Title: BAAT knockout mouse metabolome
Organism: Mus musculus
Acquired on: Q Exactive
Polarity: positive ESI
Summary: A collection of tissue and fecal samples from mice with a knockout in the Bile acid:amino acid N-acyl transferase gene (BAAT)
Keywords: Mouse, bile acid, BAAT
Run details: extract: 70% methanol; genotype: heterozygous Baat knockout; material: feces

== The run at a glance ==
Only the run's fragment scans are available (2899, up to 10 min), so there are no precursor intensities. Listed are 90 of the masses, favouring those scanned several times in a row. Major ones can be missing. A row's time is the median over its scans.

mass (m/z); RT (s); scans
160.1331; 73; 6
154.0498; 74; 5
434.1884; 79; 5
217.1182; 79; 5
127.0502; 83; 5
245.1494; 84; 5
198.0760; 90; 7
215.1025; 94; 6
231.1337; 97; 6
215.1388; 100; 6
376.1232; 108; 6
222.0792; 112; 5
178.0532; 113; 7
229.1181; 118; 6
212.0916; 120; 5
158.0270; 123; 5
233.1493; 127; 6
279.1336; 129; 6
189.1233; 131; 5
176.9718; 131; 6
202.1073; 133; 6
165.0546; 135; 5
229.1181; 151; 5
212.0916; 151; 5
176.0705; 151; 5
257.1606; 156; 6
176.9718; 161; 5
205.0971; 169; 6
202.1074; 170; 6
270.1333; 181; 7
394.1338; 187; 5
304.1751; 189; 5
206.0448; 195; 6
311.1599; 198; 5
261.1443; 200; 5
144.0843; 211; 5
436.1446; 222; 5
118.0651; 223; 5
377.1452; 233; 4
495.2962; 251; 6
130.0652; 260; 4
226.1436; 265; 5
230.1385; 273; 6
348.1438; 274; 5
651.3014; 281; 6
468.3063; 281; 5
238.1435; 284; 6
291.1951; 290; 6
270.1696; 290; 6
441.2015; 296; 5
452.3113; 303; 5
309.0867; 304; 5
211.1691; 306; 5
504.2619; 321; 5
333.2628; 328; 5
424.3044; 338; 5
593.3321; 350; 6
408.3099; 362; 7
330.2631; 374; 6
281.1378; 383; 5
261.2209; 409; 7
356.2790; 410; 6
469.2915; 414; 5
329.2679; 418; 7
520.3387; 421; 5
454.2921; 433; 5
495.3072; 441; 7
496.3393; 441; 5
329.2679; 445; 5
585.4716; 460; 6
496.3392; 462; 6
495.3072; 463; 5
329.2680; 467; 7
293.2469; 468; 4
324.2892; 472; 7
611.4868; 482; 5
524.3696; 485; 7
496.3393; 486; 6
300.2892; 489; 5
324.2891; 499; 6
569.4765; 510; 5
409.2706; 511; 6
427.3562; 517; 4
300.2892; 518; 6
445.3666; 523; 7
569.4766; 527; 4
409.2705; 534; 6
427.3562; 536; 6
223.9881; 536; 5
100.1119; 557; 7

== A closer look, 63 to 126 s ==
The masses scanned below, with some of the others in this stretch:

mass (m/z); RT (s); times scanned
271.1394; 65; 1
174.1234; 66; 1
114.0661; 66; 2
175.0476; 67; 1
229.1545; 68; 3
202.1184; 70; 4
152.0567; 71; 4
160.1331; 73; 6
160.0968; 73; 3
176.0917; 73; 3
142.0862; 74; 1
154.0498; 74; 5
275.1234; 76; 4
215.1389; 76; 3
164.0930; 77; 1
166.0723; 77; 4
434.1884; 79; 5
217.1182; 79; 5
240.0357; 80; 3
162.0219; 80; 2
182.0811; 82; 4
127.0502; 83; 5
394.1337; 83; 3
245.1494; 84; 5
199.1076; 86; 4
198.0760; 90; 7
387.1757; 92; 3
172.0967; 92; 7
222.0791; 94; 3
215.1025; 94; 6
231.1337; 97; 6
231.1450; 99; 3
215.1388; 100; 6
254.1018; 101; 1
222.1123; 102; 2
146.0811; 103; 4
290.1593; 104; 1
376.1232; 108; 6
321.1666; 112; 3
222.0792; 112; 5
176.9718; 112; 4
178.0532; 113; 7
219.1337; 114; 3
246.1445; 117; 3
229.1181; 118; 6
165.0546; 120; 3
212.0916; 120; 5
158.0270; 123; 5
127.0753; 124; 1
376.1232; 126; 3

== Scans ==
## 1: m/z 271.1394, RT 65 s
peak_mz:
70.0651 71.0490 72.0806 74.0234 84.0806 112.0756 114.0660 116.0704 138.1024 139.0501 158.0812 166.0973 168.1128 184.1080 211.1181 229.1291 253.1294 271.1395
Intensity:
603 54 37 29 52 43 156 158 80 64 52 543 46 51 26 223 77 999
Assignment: Likely formula C11H18N4O4 ([M+H]+, ion C11H19N4O4+). (p = 0.97). Likely class: Carboxylic acids and derivatives.
Peaks:
70.0651 C4H8N+
71.0490 C4H7O+
72.0806 C4H10N+
74.0234 C2H4NO2+
84.0806 C5H10N+
112.0756 C6H10NO+
114.0660 C4H8N3O+
116.0704 C5H10NO2+
138.1024 C7H12N3+
139.0501 C6H7N2O2+
158.0812 C7H12NO3+
166.0973 C8H12N3O+
168.1128 C8H14N3O+
184.1080 C8H14N3O2+ (C3H5NO2 lost)
211.1181 C9H15N4O2+ (C2H4O2 lost)
229.1291 C9H17N4O3+ (C2H2O lost)
253.1294 C11H17N4O3+ (H2O lost)
271.1395 C11H19N4O4+ precursor
Structure candidates for C11H18N4O4 [M+H]+, most likely first:
CC(=O)NC(CCCN=C1NC(=O)C(C)N1)C(=O)O (in silico) (0.16)
other (0.84)

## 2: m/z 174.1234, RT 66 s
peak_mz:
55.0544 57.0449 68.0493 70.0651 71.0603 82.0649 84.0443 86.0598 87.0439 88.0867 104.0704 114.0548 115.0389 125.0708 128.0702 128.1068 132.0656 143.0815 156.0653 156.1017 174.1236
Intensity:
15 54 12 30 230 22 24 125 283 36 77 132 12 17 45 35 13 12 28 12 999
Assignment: Likely formula C7H15N3O2 ([M+H]+, ion C7H16N3O2+). (p = 0.95). Likely class: Carboxylic acids and derivatives.
Peaks:
55.0544 C4H7+
57.0449 C2H5N2+
68.0493 C4H6N+
70.0651 C4H8N+
71.0603 C3H7N2+
82.0649 C5H8N+ (C2H8N2O2 lost)
84.0443 C4H6NO+ (C3H10N2O lost)
86.0598 C4H8NO+ (C3H8N2O lost)
87.0439 C4H7O2+ (C3H9N3 lost)
88.0867 C3H10N3+ (C4H6O2 lost)
104.0704 C4H10NO2+ (C3H6N2 lost)
114.0548 C5H8NO2+ (C2H8N2 lost)
125.0708 C6H9N2O+
128.0702 C6H10NO2+ (CH6N2 lost)
143.0815 C6H11N2O2+ (CH5N lost)
174.1236 C7H16N3O2+ precursor
Structure candidates for C7H15N3O2 [M+H]+, most likely first:
CN=C(NC)NCCCC(=O)O (in silico) (0.23)
other (0.77)

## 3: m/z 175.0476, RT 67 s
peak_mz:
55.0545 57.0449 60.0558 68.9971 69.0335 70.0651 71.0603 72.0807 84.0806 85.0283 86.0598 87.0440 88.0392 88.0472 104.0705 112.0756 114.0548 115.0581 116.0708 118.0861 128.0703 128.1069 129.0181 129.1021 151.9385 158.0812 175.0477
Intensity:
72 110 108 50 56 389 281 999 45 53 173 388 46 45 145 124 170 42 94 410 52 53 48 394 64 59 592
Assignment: Ion formula C7H8N2NaO2+; adduct and structure open. This ion alone may not settle the call.

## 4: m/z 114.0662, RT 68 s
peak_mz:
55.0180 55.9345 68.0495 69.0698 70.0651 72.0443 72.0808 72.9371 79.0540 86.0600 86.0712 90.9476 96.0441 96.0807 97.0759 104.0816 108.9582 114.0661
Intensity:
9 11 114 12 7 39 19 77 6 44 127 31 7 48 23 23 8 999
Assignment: [M+H]+ of C4H7N3O; best candidate, uncertain: Creatinine, CN1CC(=O)NC1=N.

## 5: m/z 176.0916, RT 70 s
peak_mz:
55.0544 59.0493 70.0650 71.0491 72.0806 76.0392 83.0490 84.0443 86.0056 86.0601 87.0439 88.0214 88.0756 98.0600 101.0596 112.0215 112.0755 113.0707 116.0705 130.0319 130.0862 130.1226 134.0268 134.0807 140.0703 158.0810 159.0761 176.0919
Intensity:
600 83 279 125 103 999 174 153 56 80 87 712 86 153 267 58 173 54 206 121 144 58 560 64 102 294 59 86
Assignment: Likely formula C7H13NO4 ([M+H]+, ion C7H14NO4+). (p = 0.97). Likely class: Carboxylic acids and derivatives.
Peaks:
55.0544 C4H7+
59.0493 C3H7O+
70.0650 C4H8N+
71.0491 C4H7O+
72.0806 C4H10N+
76.0392 C2H6NO2+
83.0490 C5H7O+ (C2H7NO3 lost)
84.0443 C4H6NO+ (C3H8O3 lost)
86.0601 C4H8NO+ (C3H6O3 lost)
87.0439 C4H7O2+ (C3H7NO2 lost)
88.0756 C4H10NO+ (C3H4O3 lost)
98.0600 C5H8NO+ (C2H6O3 lost)
101.0596 C5H9O2+ (C2H5NO2 lost)
112.0755 C6H10NO+ (CH2O2 + H2O lost)
116.0705 C5H10NO2+ (C2H4O2 lost)
130.0862 C6H12NO2+ (CH2O2 lost)
134.0807 C5H12NO3+ (C2H2O lost)
140.0703 C7H10NO2+ (2 H2O lost)
158.0810 C7H12NO3+ (H2O lost)
176.0919 C7H14NO4+ precursor

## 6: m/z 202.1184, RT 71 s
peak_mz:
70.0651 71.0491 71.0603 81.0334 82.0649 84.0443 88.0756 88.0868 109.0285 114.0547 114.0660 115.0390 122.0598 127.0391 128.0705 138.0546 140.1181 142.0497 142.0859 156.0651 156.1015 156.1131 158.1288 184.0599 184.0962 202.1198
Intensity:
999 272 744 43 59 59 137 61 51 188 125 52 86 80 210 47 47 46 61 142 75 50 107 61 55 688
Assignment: Likely formula C8H15N3O3 ([M+H]+, ion C8H16N3O3+). (p = 0.89). Likely class: Carboxylic acids and derivatives.
Peaks:
70.0651 C4H8N+
71.0491 C4H7O+
71.0603 C3H7N2+
81.0334 C5H5O+
82.0649 C5H8N+
84.0443 C4H6NO+
88.0756 C4H10NO+
88.0868 C3H10N3+
109.0285 C6H5O2+
114.0547 C5H8NO2+ (C3H8N2O lost)
114.0660 C4H8N3O+ (C4H8O2 lost)
115.0390 C5H7O3+ (C3H9N3 lost)
122.0598 C7H8NO+
127.0391 C6H7O3+ (C2H9N3 lost)
128.0705 C6H10NO2+ (C2H6N2O lost)
138.0546 C7H8NO2+
140.1181 C7H14N3+ (CH2O3 lost)
142.0497 C6H8NO3+ (C2H8N2 lost)
142.0859 C7H12NO2+ (CH4N2O lost)
156.0651 C7H10NO3+ (CH6N2 lost)
156.1131 C7H14N3O+ (CH2O2 lost)
158.1288 C7H16N3O+ (CO2 lost)
202.1198 C8H16N3O3+ precursor
Structure candidates for C8H15N3O3 [M+H]+, most likely first:
2-Oxo-5-(3,3-dimethylguanidine-1-yl)pentanoic acid, CN(C)C(N)=NCCCC(=O)C(=O)O (0.44)
5-(3,3'-dimethylguanidino)-2-oxopentanoate, CN=C(NC)NCCCC(=O)C(=O)O (0.18)
other (0.38)

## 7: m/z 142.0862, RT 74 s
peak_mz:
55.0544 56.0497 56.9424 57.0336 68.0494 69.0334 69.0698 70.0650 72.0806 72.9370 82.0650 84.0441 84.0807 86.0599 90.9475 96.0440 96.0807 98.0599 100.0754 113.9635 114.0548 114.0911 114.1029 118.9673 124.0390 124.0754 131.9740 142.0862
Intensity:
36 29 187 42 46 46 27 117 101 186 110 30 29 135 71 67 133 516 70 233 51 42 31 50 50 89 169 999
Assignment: Ion formula C7H12NO2+; adduct and structure open. (p = 0.96).
Peaks:
55.0544 C4H7+ (C3H5NO2 lost)
56.0497 C3H6N+ (C4H6O2 lost)
57.0336 C3H5O+ (C4H7NO lost)
68.0494 C4H6N+ (C3H6O2 lost)
69.0334 C4H5O+ (C3H7NO lost)
69.0698 C5H9+ (C2H3NO2 lost)
70.0650 C4H8N+ (C3H4O2 lost)
72.0806 C4H10N+ (C3H2O2 lost)
82.0650 C5H8N+ (C2H4O2 lost)
84.0441 C4H6NO+ (C3H6O lost)
84.0807 C5H10N+ (C2H2O2 lost)
86.0599 C4H8NO+ (C3H4O lost)
96.0440 C5H6NO+ (C2H6O lost)
96.0807 C6H10N+ (CH2O2 lost)
98.0599 C5H8NO+ (C2H4O lost)
100.0754 C5H10NO+ (C2H2O lost)
114.0548 C5H8NO2+ (C2H4 lost)
114.0911 C6H12NO+ (CO lost)
124.0754 C7H10NO+ (H2O lost)
142.0862 C7H12NO2+ precursor

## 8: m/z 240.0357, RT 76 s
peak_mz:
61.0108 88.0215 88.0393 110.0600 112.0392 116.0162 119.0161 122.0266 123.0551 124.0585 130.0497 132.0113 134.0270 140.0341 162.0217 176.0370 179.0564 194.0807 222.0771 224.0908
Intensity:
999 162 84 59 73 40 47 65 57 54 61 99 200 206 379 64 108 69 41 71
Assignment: Best ion formula, uncertain: C7H14NO4S2+. (p = 0.69). Likely class: Carboxylic acids and derivatives.
Peaks:
61.0108 C2H5S+
88.0215 C3H6NS+
88.0393 C3H6NO2+
110.0600 C6H8NO+
112.0392 C5H6NO2+
116.0162 C4H6NOS+
119.0161 C4H7O2S+
122.0266 C3H8NO2S+
130.0497 C5H8NO3+
132.0113 C4H6NO2S+
134.0270 C4H8NO2S+
140.0341 C6H6NO3+
162.0217 C5H8NO3S+ (C2H6OS lost)
176.0370 C6H10NO3S+ (CH4OS lost)
Structure candidates for C7H13NO4S2 [M+H]+, most likely first:
CSC[S+]([O-])CC(NC(C)=O)C(=O)O (in silico) (0.11)
other (0.89)

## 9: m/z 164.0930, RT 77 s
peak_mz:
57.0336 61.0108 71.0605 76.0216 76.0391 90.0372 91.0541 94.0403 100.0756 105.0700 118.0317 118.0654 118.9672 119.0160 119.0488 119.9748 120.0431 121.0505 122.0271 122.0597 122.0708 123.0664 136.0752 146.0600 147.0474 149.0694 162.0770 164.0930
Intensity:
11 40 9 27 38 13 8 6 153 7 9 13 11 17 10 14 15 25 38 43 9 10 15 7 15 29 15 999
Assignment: Best ion formula, uncertain: C7H10N5+.

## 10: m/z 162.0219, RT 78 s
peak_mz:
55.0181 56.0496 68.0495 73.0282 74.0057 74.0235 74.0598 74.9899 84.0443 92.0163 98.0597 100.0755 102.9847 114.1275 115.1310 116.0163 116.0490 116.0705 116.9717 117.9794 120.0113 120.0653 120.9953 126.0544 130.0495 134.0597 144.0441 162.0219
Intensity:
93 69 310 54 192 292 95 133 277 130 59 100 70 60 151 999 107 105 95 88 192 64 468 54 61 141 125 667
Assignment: Ion formula C5H8NO3S+; adduct and structure open. (p = 0.99). Likely class: Carboxylic acids and derivatives.
Peaks:
55.0181 C3H3O+
56.0496 C3H6N+
68.0495 C4H6N+ (CH2O3S lost)
73.0282 C3H5O2+ (C2H3NOS lost)
74.0057 C2H4NS+ (C3H4O3 lost)
74.0235 C2H4NO2+ (C3H4OS lost)
74.0598 C3H8NO+ (C2O2S lost)
74.9899 C2H3OS+ (C3H5NO2 lost)
84.0443 C4H6NO+ (CH2O2S lost)
92.0163 C2H6NOS+ (C3H2O2 lost)
98.0597 C5H8NO+ (O2S lost)
102.9847 C3H3O2S+ (C2H5NO lost)
116.0163 C4H6NOS+ (CH2O2 lost)
120.0113 C3H6NO2S+ (C2H2O lost)
120.9953 C3H5O3S+ (C2H3N lost)
130.0495 C5H8NO3+ (S lost)
162.0219 C5H8NO3S+ precursor

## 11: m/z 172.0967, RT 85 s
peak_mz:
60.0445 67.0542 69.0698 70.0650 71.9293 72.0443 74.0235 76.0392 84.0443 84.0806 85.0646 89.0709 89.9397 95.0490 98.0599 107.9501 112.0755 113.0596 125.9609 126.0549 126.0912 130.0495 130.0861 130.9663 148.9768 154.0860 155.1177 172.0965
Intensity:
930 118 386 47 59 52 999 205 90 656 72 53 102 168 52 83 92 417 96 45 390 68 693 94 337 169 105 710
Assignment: Ion formula C8H14NO3+; adduct and structure open. (p = 0.97).
Peaks:
60.0445 C2H6NO+
67.0542 C5H7+
69.0698 C5H9+
70.0650 C4H8N+
72.0443 C3H6NO+
74.0235 C2H4NO2+ (C6H10O lost)
76.0392 C2H6NO2+ (C6H8O lost)
84.0443 C4H6NO+ (C4H8O2 lost)
84.0806 C5H10N+ (C3H4O3 lost)
85.0646 C5H9O+ (C3H5NO2 lost)
95.0490 C6H7O+ (C2H7NO2 lost)
98.0599 C5H8NO+ (C3H6O2 lost)
112.0755 C6H10NO+ (C2H4O2 lost)
113.0596 C6H9O2+ (C2H5NO lost)
126.0549 C6H8NO2+ (C2H6O lost)
126.0912 C7H12NO+ (CH2O2 lost)
130.0495 C5H8NO3+ (C3H6 lost)
130.0861 C6H12NO2+ (C2H2O lost)
154.0860 C8H12NO2+ (H2O lost)
172.0965 C8H14NO3+ precursor

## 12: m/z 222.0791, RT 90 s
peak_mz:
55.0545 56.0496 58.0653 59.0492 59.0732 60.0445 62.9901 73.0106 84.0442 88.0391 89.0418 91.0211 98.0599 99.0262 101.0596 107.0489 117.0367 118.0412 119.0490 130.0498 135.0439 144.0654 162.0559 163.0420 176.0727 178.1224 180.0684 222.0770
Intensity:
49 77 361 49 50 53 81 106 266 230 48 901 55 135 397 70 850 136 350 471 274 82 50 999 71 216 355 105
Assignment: Likely N-Acetyl-S- (3-hydroxypropyl)-cysteine, CC(=O)NC(CSCCCO)C(=O)O (C8H15NO4S, [M+H]+). (p = 0.75). Likely class: Carboxylic acids and derivatives.
Peaks:
55.0545 C4H7+
56.0496 C3H6N+
58.0653 C3H8N+
59.0492 C3H7O+
60.0445 C2H6NO+
62.9901 CH3OS+
73.0106 C3H5S+
84.0442 C4H6NO+
88.0391 C3H6NO2+
91.0211 C3H7OS+
98.0599 C5H8NO+
99.0262 C5H7S+
101.0596 C5H9O2+
107.0489 C7H7O+
117.0367 C5H9OS+
119.0490 C8H7O+
130.0498 C5H8NO3+ (C3H8OS lost)
135.0439 C8H7O2+
144.0654 C6H10NO3+ (C2H6OS lost)
163.0420 C6H11O3S+ (C2H5NO lost)
180.0684 C6H14NO3S+ (C2H2O lost)
222.0770 C8H16NO4S+ precursor
Structure candidates for C8H15NO4S [M+H]+, most likely first:
N-Acetyl-S- (3-hydroxypropyl)-cysteine, CC(=O)NC(CSCCCO)C(=O)O (0.75)
N-Acetyl-S-(2-hydroxypropyl)-cysteine, CC(=O)NC(CSCC(C)O)C(=O)O (0.04)
other (0.21)

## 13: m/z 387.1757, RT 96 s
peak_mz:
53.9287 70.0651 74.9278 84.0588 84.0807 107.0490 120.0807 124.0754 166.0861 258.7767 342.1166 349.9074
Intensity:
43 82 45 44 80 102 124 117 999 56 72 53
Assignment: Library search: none. Tentative formulas, best first: C17H27N2O8+, score 0.57. If C17H27N2O8+: assigned ions: 342.1166 C15H20NO8+, 166.0861 C9H12NO2+, 124.0754 C7H10NO+, 120.0807 C8H10N+, 107.0490 C7H7O+, 84.0807 C5H10N+, 70.0651 C4H8N+.

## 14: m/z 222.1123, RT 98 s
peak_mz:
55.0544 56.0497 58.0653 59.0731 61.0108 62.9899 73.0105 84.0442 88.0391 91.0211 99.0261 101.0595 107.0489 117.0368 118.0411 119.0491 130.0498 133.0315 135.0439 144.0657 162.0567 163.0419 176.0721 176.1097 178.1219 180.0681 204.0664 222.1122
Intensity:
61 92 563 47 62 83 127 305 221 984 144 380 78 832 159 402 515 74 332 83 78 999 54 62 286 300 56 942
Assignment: Best ion formula, uncertain: C12H16NO3+.

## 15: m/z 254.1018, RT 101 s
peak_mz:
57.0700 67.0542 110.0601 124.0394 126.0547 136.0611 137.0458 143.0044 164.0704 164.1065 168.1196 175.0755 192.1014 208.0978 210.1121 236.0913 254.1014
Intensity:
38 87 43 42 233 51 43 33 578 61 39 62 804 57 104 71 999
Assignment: Ion C12H16NO5+; neutral C12H15NO5, RDBE 6; structure open.
Peaks:
57.0700 C4H9+
67.0542 C5H7+
110.0601 C6H8NO+
124.0394 C6H6NO2+
126.0547 C6H8NO2+
136.0611 C4H10NO4+
164.0704 C9H10NO2+ (C3H6O3 lost)
164.1065 C10H14NO+ (C2H2O4 lost)
175.0755 C11H11O2+ (CH5NO3 lost)
192.1014 C11H14NO2+ (CH2O3 lost)
210.1121 C11H16NO3+ (CO2 lost)
236.0913 C12H14NO4+ (H2O lost)
254.1014 C12H16NO5+ precursor

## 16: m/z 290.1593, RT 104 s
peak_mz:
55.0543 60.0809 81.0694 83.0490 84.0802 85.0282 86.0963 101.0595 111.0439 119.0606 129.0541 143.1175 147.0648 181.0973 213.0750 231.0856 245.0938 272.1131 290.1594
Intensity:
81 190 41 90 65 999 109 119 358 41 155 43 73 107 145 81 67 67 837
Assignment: acylcarnitine; CAR 6:1;O2; C13H23NO6; [M+H]+.
Peaks:
55.0543 C4H7+
60.0809 C3H10N+
81.0694 C6H9+
83.0490 C5H7O+
84.0802 C5H10N+
85.0282 C4H5O2+
86.0963 C5H12N+
101.0595 C5H9O2+
111.0439 C6H7O2+
129.0541 C6H9O3+
147.0648 C6H11O4+
213.0750 C10H13O5+
231.0856 C10H15O6+ (C3H9N lost)
290.1594 C13H24NO6+ precursor

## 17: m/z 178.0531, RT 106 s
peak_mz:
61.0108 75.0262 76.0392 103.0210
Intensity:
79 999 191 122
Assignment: Likely formula C6H11NO3S ([M+H]+, ion C6H12NO3S+). (p = 0.99). Likely class: Carboxylic acids and derivatives.
Peaks:
61.0108 C2H5S+
75.0262 C3H7S+
76.0392 C2H6NO2+
103.0210 C4H7OS+ (C2H5NO2 lost)
Structure candidates for C6H11NO3S [M+H]+, most likely first:
2-(3-methylsulfanylpropanoylamino)acetic acid, CSCCC(=O)NCC(=O)O (in silico) (0.20)
other (0.80)

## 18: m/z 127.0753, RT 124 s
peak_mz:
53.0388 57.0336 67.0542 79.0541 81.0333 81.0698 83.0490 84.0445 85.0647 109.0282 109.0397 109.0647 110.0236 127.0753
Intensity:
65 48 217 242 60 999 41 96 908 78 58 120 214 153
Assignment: Ion formula C7H11O2+; adduct and structure open. (p = 1.00).
Peaks:
53.0388 C4H5+ (C3H6O2 lost)
57.0336 C3H5O+ (C4H6O lost)
67.0542 C5H7+ (C2H4O2 lost)
79.0541 C6H7+ (CH4O2 lost)
81.0333 C5H5O+ (C2H6O lost)
81.0698 C6H9+ (CH2O2 lost)
83.0490 C5H7O+ (C2H4O lost)
85.0647 C5H9O+ (C2H2O lost)
109.0647 C7H9O+ (H2O lost)
127.0753 C7H11O2+ precursor

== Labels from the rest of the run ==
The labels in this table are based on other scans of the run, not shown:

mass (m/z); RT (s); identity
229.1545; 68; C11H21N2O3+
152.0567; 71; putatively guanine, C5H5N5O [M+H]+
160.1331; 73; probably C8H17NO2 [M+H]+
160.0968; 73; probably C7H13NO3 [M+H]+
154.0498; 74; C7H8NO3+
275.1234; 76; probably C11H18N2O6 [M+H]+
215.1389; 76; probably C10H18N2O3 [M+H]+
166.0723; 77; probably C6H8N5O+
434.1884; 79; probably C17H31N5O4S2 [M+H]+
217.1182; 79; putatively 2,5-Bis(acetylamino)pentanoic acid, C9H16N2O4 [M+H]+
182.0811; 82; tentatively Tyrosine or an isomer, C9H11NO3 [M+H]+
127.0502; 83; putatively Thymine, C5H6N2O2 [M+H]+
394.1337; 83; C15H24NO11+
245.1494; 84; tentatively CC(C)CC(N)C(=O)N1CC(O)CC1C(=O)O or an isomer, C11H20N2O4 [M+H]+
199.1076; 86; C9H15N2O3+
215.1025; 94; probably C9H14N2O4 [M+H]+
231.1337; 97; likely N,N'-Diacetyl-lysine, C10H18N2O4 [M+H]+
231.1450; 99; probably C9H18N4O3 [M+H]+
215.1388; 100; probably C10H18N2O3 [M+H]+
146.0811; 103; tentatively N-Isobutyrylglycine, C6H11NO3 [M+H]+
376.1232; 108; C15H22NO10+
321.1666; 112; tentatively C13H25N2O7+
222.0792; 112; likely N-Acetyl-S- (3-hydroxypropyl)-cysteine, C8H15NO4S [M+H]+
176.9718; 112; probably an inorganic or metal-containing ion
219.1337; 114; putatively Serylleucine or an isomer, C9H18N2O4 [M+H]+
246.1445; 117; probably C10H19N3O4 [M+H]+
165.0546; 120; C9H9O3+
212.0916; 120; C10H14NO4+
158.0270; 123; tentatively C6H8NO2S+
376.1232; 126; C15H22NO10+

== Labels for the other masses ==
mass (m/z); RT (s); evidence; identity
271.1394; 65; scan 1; probably C11H18N4O4 [M+H]+
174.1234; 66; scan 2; probably C7H15N3O2 [M+H]+
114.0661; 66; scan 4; tentatively Creatinine, C4H7N3O [M+H]+
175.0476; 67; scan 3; probably C7H8N2NaO2+
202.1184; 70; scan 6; probably C8H15N3O3 [M+H]+
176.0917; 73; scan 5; probably C7H13NO4 [M+H]+
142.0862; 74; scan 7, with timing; probably [M+H-H2O]+ of the molecule that gives 160.0968 (C7H13NO3)
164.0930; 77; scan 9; tentatively C7H10N5+
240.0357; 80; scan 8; tentatively C7H14NO4S2+
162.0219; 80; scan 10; C5H8NO3S+
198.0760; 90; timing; probably [M+H-NH3]+ of the molecule that gives 215.1025 (C9H14N2O4)
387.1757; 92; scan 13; not assigned
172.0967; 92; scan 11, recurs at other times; C8H14NO3+ (perhaps background, or a peak's tail)
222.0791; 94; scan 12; likely N-Acetyl-S- (3-hydroxypropyl)-cysteine, C8H15NO4S [M+H]+
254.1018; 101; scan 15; C12H16NO5+
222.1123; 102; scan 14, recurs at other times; tentatively C12H16NO3+ (perhaps background, or a peak's tail)
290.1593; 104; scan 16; CAR 6:1;O2, C13H23NO6 [M+H]+
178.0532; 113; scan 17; probably C6H11NO3S [M+H]+
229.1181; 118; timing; probably [M+H-NH3]+ of the molecule that gives 246.1445 (C10H19N3O4)
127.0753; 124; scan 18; C7H11O2+

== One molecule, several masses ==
- At 73 s, 2 masses probably come from one molecule, C7H13NO3: 160.0968 [M+H]+ and 142.0862 [M+H-H2O]+.
- At 94 s, 2 masses probably come from one molecule, C9H14N2O4: 215.1025 [M+H]+ and 198.0760 [M+H-NH3]+.
- At 117 s, 2 masses probably come from one molecule, C10H19N3O4: 246.1445 [M+H]+ and 229.1181 [M+H-NH3]+.